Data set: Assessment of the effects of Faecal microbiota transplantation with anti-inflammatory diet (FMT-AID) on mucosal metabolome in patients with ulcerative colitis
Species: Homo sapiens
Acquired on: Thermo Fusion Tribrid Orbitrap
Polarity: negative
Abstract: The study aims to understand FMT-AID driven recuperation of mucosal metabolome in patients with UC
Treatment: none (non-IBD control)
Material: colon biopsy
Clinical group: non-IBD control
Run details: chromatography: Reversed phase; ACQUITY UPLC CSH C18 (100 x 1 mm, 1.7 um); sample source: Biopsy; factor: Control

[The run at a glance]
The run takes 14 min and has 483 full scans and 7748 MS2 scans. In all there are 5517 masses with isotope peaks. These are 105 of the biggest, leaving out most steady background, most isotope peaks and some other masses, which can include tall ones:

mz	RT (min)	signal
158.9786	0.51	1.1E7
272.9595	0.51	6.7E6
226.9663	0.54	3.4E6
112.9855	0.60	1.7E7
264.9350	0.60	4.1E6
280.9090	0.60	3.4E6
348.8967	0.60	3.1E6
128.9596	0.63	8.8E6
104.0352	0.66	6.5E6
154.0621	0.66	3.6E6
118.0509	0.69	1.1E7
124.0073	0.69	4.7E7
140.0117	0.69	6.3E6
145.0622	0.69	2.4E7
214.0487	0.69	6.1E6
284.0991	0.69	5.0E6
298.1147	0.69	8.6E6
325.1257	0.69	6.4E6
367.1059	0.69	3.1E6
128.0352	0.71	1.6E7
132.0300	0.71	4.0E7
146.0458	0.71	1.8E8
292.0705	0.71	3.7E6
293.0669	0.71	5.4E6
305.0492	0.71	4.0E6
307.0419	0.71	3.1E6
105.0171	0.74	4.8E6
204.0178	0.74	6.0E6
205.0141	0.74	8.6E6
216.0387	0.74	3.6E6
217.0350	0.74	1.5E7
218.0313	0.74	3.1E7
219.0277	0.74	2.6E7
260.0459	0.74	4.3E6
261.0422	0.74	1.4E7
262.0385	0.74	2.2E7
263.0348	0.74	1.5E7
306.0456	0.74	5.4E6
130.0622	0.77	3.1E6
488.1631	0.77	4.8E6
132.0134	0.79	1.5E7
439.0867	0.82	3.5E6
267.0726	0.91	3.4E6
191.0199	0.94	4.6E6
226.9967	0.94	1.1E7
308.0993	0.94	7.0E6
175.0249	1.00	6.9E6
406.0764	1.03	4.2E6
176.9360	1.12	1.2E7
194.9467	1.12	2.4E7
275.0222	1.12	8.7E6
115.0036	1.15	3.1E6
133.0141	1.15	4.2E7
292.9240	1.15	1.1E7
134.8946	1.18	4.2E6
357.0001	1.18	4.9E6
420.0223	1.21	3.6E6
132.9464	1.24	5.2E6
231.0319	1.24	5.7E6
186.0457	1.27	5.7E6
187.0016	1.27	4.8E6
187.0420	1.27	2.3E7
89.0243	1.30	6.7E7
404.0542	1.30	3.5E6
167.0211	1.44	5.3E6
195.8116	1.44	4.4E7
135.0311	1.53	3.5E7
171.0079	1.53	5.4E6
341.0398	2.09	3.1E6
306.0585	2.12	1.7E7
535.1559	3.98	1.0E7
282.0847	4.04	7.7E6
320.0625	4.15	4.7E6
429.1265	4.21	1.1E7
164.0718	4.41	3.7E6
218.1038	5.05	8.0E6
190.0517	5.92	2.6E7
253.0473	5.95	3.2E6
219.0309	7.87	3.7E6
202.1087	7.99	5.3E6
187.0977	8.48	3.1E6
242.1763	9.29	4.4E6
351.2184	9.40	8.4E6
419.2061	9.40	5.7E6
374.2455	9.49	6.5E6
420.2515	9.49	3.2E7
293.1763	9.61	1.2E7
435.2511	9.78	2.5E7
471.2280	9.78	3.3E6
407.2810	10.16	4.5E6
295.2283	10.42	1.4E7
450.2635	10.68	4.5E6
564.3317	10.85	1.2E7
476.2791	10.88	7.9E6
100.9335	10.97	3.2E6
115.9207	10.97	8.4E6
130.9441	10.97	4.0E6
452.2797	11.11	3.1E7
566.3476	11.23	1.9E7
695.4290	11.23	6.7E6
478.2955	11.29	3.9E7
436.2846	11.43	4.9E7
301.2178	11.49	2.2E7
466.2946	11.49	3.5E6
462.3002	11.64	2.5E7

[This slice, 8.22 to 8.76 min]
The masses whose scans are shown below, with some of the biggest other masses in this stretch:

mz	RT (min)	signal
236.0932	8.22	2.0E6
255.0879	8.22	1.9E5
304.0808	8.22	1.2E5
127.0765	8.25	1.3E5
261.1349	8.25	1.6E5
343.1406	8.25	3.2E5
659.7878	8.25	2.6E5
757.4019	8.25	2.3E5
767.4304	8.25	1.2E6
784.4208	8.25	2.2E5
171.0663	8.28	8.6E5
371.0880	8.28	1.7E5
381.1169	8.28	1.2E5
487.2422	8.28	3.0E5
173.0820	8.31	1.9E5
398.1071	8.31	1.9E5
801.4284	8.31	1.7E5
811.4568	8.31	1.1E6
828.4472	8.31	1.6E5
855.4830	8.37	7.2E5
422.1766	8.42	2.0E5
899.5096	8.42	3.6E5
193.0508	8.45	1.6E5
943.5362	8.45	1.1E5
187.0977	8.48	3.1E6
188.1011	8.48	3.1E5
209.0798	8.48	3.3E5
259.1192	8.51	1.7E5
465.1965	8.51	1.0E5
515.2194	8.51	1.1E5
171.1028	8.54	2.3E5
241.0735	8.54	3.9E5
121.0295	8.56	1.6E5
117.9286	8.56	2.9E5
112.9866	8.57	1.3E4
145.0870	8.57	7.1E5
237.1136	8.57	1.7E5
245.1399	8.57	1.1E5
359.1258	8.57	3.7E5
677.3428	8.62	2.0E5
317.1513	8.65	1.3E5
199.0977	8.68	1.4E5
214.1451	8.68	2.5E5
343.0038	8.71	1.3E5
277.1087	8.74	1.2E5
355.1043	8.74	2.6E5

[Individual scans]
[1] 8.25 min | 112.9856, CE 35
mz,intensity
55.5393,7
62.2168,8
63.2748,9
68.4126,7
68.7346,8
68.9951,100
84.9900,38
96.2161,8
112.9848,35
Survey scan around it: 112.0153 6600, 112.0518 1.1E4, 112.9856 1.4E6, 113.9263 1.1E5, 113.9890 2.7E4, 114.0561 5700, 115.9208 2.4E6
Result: Likely Trifluoroacetic acid, O=C(O)C(F)(F)F (C2HF3O2, [M-H]-). Confidence 0.81.
Assigned peaks:
m/z 68.9951 CF3- (loss of CO2)
m/z 84.9900 CF3O- (loss of CO)
m/z 112.9848 C2F3O2- (precursor)
Chance of each structure for C2HF3O2 [M-H]-:
Trifluoroacetic acid, O=C(O)C(F)(F)F (81%)
other (19%)

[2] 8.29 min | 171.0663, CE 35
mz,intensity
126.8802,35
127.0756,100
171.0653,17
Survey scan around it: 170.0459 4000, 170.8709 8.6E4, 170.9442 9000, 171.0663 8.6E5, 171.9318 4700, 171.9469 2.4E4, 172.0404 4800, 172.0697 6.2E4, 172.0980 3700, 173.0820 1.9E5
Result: Ion C8H11O4-, likely [M-H]- of C8H12O4; structure open. Confidence 0.98.
Assigned peaks:
m/z 127.0756 C7H11O2- (loss of CO2)
m/z 171.0653 C8H11O4- (precursor)
Chance of each structure for C8H12O4 [M-H]-:
1,4-Cyclohexanedicarboxylic acid, O=C(O)C1CCC(C(=O)O)CC1 (20%)
cyclohexane-1,1-dicarboxylic acid, O=C(O)C1(C(=O)O)CCCCC1 (7%)
1,2-Cyclohexanedicarboxylic acid, O=C(O)C1CCCCC1C(=O)O (6%)
1,3-Cyclohexanedicarboxylic acid, O=C(O)C1CCCC(C(=O)O)C1 (5%)
other (62%)

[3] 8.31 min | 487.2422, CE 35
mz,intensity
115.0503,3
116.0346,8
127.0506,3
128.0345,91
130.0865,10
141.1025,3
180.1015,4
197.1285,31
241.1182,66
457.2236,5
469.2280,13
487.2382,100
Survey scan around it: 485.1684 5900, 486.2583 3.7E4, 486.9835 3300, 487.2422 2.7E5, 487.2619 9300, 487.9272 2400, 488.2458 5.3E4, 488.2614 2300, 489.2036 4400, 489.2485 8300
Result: Ion C21H35N4O9-, likely [M-H]- of C21H36N4O9; structure open. Confidence 0.95.
Assigned peaks:
m/z 116.0346 C4H6NO3-
m/z 128.0345 C5H6NO3-
m/z 130.0865 C6H12NO2-
m/z 180.1015 C10H14NO2-
m/z 197.1285 C10H17N2O2-
m/z 241.1182 C11H17N2O4-
m/z 469.2280 C21H33N4O8- (loss of H2O)
m/z 487.2382 C21H35N4O9- (precursor)

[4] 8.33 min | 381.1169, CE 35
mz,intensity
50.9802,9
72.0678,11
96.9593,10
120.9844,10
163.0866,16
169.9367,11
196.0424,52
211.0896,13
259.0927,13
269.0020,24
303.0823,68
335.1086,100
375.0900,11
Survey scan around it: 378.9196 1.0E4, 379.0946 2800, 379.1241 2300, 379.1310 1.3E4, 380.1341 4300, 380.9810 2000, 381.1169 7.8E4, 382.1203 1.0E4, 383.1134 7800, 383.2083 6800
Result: Ion formula C14H25N2O6S2-; adduct and structure open. Confidence 1.00.
Assigned peaks:
m/z 96.9593 HO4S-
m/z 163.0866 C9H11N2O-
m/z 196.0424 C9H10NO2S-
m/z 211.0896 C10H15N2OS-
m/z 303.0823 C12H19N2O3S2- (loss of C2H6O3)
m/z 335.1086 C13H23N2O4S2- (loss of CH2O2)

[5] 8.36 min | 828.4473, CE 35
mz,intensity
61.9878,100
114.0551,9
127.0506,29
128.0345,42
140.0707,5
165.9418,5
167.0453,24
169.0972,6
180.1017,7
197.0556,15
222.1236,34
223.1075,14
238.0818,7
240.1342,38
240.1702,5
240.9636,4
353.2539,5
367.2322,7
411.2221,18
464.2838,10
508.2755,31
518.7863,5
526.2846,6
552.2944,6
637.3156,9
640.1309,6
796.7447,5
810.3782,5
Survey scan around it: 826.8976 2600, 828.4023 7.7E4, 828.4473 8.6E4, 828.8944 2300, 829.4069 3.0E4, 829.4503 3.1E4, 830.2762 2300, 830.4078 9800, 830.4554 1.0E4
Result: No formula scored well. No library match.

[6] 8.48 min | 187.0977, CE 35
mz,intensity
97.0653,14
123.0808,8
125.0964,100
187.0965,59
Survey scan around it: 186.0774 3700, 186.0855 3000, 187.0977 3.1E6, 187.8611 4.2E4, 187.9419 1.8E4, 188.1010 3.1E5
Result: Ion formula C9H15O4-; adduct and structure open. Confidence 1.00.
Assigned peaks:
m/z 97.0653 C6H9O- (loss of C3H6O3)
m/z 123.0808 C8H11O- (loss of CH2O2 + H2O)
m/z 125.0964 C8H13O- (loss of CH2O3)
m/z 187.0965 C9H15O4- (precursor)

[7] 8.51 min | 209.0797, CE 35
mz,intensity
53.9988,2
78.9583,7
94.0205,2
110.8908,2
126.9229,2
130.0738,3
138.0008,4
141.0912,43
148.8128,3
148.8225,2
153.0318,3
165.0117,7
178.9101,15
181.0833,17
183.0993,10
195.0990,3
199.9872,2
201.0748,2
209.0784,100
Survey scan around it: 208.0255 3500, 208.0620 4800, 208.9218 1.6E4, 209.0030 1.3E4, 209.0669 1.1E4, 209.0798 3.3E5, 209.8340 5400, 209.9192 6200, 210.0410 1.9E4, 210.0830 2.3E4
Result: Ion C9H14NaO4-, likely [M+Na-2H]- of C9H16O4; structure open. This ion alone may not settle the call. Confidence 0.89.
Assigned peaks:
m/z 141.0912 C8H13O2- (loss of CHNaO2)
m/z 181.0833 C8H14NaO3- (loss of CO)
m/z 209.0784 C9H14NaO4- (precursor)

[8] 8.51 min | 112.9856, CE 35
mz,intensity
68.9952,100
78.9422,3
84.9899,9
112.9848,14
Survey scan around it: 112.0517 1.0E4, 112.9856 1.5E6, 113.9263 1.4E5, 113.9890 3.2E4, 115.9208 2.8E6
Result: Tentatively Trifluoroacetic acid, O=C(O)C(F)(F)F (C2HF3O2, [M-H]-). Confidence 0.60.
Assigned peaks:
m/z 68.9952 CF3- (loss of CO2)
m/z 84.9899 CF3O- (loss of CO)
m/z 112.9848 C2F3O2- (precursor)
Chance of each structure for C2HF3O2 [M-H]-:
Trifluoroacetic acid, O=C(O)C(F)(F)F (60%)
2,2-difluoro-2-hydroxyacetyl fluoride, O=C(F)C(O)(F)F (15%)
fluoro 2,2-difluoroacetate, O=C(OF)C(F)F (4%)
other (21%)

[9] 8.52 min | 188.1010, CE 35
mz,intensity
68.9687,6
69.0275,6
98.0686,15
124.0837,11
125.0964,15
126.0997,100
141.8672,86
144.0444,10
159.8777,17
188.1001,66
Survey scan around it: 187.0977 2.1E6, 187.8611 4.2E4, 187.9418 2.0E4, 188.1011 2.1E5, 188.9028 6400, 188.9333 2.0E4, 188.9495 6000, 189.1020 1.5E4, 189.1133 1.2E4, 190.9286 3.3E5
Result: Ion formula C9H15O4-; adduct and structure open. The selected precursor is its M+1 isotope peak.

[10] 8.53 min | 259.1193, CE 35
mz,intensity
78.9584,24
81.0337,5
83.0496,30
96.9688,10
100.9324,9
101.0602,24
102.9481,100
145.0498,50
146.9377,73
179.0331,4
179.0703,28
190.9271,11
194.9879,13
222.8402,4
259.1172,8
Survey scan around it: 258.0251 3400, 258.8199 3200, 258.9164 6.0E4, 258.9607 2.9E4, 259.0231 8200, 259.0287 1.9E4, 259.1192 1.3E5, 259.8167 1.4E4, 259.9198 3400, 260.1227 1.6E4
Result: Ion C12H19O6-, likely [M-H]- of C12H20O6; structure open. Much of the strong signal is not assigned to this ion. The spectrum may be mixed.

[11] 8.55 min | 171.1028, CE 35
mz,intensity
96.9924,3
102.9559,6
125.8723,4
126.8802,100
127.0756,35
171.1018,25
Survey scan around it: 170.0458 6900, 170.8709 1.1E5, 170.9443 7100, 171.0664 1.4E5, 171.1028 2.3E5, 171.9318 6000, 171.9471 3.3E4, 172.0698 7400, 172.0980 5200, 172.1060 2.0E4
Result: Ion formula C9H15O3-; adduct and structure open. This scan alone may not settle the call. Much of the strong signal is not assigned to this ion. The spectrum may be mixed.

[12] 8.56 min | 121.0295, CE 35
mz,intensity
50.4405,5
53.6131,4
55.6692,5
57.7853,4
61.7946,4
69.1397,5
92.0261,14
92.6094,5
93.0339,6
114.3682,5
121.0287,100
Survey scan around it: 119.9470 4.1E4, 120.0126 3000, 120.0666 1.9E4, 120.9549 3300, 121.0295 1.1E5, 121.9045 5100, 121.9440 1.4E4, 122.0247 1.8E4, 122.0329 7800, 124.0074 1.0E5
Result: Ion C7H5O2-, likely [M-H]- of C7H6O2; structure open.

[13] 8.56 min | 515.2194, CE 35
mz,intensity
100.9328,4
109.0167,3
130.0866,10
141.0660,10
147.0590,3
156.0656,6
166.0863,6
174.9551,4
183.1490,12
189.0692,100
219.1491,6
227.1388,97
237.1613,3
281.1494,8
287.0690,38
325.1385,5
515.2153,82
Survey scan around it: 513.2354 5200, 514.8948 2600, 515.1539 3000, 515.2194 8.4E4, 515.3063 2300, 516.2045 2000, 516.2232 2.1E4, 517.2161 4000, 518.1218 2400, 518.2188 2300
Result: Tentative formulas, best first: C30H31N2O6-, score 0.69; C22H35N4O8S-, score 0.29. Top candidate: [M-H]- of C30H32N2O6. If C30H31N2O6-: assigned product ions: 325.1385 C15H21N2O6-, 287.0690 C19H11O3-, 281.1494 C14H21N2O4-, 227.1388 C11H19N2O3-, 219.1491 C13H19N2O-, 189.0692 C15H9-, 183.1490 C10H19N2O-, 166.0863 C9H12NO2-, 156.0656 C7H10NO3-, 141.0660 C6H9N2O2-, 130.0866 C6H12NO2-. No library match.

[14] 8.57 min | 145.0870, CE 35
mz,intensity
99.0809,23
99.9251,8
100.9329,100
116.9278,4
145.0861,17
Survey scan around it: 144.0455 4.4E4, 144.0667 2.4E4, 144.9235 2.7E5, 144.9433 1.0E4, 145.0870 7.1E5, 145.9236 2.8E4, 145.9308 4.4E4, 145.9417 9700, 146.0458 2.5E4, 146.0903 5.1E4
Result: Losses from the precursor: CH2O2 to 99.0809. No formula scored well. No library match.

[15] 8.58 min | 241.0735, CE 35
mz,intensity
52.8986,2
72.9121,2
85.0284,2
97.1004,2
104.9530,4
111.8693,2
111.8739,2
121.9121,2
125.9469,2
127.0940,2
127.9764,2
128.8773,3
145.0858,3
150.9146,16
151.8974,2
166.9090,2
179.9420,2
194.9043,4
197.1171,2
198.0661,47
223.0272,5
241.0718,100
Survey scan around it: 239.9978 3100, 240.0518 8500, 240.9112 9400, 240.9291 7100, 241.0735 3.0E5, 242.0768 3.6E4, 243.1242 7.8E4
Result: Tentatively lumichrome, Cc1cc2nc3[nH]c(=O)[nH]c(=O)c3nc2cc1C (C12H10N4O2, [M-H]-). Confidence 0.69.
Assigned peaks:
m/z 85.0284 C4H5O2-
m/z 198.0661 C11H8N3O- (loss of HNCO)
m/z 241.0718 C12H9N4O2- (precursor)
Chance of each structure for C12H10N4O2 [M-H]-:
lumichrome, Cc1cc2nc3[nH]c(=O)[nH]c(=O)c3nc2cc1C (69%)
8-benzyl-3,7-dihydropurine-2,6-dione, O=c1[nH]c(=O)c2[nH]c(Cc3ccccc3)nc2[nH]1 (5%)
Cc1n[nH]c(=O)c2cc3c(C)n[nH]c(=O)c3cc12 (4%)
6,9-dimethyl-1H-benzo[g]pteridine-2,4-dione, Cc1ccc(C)c2nc3c(=O)[nH]c(=O)[nH]c3nc12 (3%)
other (19%)

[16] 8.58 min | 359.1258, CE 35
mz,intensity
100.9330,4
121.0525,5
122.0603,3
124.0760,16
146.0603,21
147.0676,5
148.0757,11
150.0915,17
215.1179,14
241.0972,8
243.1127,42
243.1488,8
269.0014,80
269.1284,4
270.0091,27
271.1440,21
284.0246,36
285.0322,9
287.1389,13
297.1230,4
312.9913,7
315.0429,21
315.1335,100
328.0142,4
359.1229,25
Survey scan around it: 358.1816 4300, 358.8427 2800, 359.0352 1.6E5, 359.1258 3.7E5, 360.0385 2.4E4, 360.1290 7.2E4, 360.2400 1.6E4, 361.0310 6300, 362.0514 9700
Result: Ion C18H19N2O6-, likely [M-H]- of C18H20N2O6; structure open. Confidence 0.92.
Assigned peaks:
m/z 124.0760 C7H10NO-
m/z 146.0603 C9H8NO-
m/z 148.0757 C9H10NO-
m/z 150.0915 C9H12NO-
m/z 215.1179 C13H15N2O-
m/z 241.0972 C14H13N2O2-
m/z 243.1127 C14H15N2O2-
m/z 243.1488 C15H19N2O-
m/z 269.1284 C16H17N2O2- (loss of C2H2O4)
m/z 271.1440 C16H19N2O2- (loss of C2O4)
m/z 287.1389 C16H19N2O3- (loss of C2O3)
m/z 315.1335 C17H19N2O4- (loss of CO2)
m/z 359.1229 C18H19N2O6- (precursor)
Chance of each structure for C18H20N2O6 [M-H]-:
CC1=C(CCC(=O)O)C(=Cc2[nH]c(C=O)c(C)c2CCC(=O)O)NC1=O (in silico) (12%)
other (88%)

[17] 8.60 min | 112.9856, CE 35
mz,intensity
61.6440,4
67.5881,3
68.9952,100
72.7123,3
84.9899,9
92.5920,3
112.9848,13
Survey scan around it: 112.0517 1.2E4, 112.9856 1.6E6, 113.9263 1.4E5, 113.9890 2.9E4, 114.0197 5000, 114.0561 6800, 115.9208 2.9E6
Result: Likely Trifluoroacetic acid, O=C(O)C(F)(F)F (C2HF3O2, [M-H]-). Confidence 0.81.
Assigned peaks:
m/z 68.9952 CF3- (loss of CO2)
m/z 84.9899 CF3O- (loss of CO)
m/z 112.9848 C2F3O2- (precursor)
Chance of each structure for C2HF3O2 [M-H]-:
Trifluoroacetic acid, O=C(O)C(F)(F)F (81%)
other (19%)

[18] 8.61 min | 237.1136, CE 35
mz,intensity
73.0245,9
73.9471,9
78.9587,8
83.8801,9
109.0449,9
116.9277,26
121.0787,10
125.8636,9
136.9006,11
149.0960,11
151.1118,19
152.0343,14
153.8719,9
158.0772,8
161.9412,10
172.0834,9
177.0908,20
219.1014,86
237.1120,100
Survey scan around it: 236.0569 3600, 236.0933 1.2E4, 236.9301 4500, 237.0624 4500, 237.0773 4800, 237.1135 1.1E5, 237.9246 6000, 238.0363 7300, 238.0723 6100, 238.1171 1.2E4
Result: Ion formula C13H17O4-; adduct and structure open. Confidence 0.95.
Assigned peaks:
m/z 149.0960 C10H13O- (loss of C3H4O3)
m/z 151.1118 C10H15O- (loss of C3H2O3)
m/z 177.0908 C11H13O2- (loss of C2H4O2)
m/z 219.1014 C13H15O3- (loss of H2O)
m/z 237.1120 C13H17O4- (precursor)

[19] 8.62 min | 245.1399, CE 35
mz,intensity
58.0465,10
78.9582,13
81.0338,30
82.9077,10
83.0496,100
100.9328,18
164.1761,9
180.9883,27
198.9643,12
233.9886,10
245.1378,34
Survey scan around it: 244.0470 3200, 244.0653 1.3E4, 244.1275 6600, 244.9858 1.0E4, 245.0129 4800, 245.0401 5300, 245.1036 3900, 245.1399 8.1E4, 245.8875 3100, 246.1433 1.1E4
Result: Ion C12H21O5-, likely [M-H]- of C12H22O5; structure open. Confidence 0.77.
Assigned peaks:
m/z 81.0338 C5H5O-
m/z 83.0496 C5H7O-
m/z 245.1378 C12H21O5- (precursor)
Chance of each structure for C12H22O5 [M-H]-:
6-(5-hydroxy-3-methylpentoxy)-6-oxohexanoic acid, CC(CCO)CCOC(=O)CCCCC(=O)O (6%)
6-(4-hydroxyhexoxy)-6-oxohexanoic acid, CCC(O)CCCOC(=O)CCCCC(=O)O (6%)
6-(6-hydroxyhexoxy)-6-oxohexanoic acid, O=C(O)CCCCC(=O)OCCCCCCO (in silico) (6%)
6-(3-hydroxyhexoxy)-6-oxohexanoic acid, CCCC(O)CCOC(=O)CCCCC(=O)O (5%)
6-(5-hydroxyhexoxy)-6-oxohexanoic acid, CC(O)CCCCOC(=O)CCCCC(=O)O (4%)
other (73%)

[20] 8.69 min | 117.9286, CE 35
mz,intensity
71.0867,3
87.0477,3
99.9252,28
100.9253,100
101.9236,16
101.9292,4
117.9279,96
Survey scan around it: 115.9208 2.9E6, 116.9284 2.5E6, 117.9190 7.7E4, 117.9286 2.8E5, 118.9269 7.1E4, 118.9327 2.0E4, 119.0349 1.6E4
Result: Likely inorganic or metal-containing ion. This scan alone may not settle the call. Confidence 0.78.

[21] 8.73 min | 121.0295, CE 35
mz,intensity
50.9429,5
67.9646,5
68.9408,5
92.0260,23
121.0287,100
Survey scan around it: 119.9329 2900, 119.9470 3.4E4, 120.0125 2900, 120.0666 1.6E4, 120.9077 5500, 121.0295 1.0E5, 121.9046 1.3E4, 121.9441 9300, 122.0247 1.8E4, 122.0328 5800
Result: Ion C7H5O2-, likely [M-H]- of C7H6O2; structure open. Confidence 0.77.
Assigned peaks:
m/z 92.0260 C6H4O-•
m/z 121.0287 C7H5O2- (precursor)
Chance of each structure for C7H6O2 [M-H]-:
4-hydroxybenzaldehyde, O=Cc1ccc(O)cc1 (34%)
2-Hydroxybenzaldehyde, O=Cc1ccccc1O (12%)
other (54%)

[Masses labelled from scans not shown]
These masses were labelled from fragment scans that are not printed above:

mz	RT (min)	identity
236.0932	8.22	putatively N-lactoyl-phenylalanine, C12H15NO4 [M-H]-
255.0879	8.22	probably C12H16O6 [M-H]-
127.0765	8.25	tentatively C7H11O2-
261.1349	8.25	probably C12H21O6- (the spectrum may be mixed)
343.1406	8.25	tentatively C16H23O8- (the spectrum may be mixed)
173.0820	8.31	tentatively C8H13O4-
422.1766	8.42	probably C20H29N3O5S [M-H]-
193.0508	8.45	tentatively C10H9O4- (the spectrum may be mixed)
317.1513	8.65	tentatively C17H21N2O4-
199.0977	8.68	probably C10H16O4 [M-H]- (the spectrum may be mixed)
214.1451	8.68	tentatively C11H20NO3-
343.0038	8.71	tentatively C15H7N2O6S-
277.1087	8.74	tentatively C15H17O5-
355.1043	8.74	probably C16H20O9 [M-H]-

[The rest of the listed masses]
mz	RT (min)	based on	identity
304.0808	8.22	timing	probably [M-H+HCOONa]- of the molecule that gives 236.0932 (putatively N-lactoyl-phenylalanine)
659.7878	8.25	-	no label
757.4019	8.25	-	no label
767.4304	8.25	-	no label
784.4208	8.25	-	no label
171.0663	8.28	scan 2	probably C8H12O4 [M-H]-
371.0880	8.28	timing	probably [M+Cl]- of the molecule that gives 381.1169 (C13H24N2O4S2)
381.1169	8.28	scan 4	C14H25N2O6S2-, which with 371.0880 and 398.1071 fits [M+HCOO]- of C13H24N2O4S2
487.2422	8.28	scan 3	probably C21H36N4O9 [M-H]-
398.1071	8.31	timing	probably [M+NO3]- of the molecule that gives 381.1169 (C13H24N2O4S2)
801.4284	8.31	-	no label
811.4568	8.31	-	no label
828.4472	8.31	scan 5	no label
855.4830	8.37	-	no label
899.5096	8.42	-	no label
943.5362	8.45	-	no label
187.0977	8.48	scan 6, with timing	probably [M-H]- of the molecule that gives 209.0798 (C9H16O4)
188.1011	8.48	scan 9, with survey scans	probably an isotope peak of 187.0977
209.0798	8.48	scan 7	probably C9H16O4 [M+Na-2H]-
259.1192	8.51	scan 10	probably C12H20O6 [M-H]- (the spectrum may be mixed)
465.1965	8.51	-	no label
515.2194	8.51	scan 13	no label
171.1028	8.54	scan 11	probably C9H15O3- (the spectrum may be mixed)
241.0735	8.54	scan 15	tentatively lumichrome, C12H10N4O2 [M-H]-
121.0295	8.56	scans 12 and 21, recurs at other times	probably C7H6O2 [M-H]- (perhaps background, or a peak's tail)
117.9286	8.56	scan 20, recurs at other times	probably an inorganic or metal-containing ion (perhaps background, or a peak's tail)
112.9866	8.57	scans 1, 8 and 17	likely Trifluoroacetic acid, C2HF3O2 [M-H]-, usually a lab contaminant
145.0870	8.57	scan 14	no label
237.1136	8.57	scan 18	C13H17O4-
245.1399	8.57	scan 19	probably C12H22O5 [M-H]-
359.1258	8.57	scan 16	probably C18H20N2O6 [M-H]-
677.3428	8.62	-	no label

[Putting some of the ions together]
- At 8.22 min, 2 masses probably come from one molecule, putatively N-lactoyl-phenylalanine (C12H15NO4): 236.0932 [M-H]- and 304.0808 [M-H+HCOONa]-.
- At 8.28 min, 3 masses probably come from one molecule, C13H24N2O4S2: 381.1169 [M+HCOO]-, 371.0880 [M+Cl]- and 398.1071 [M+NO3]-.
- At 8.48 min, 2 masses probably come from one molecule, C9H16O4: 209.0798 [M+Na-2H]- and 187.0977 [M-H]-.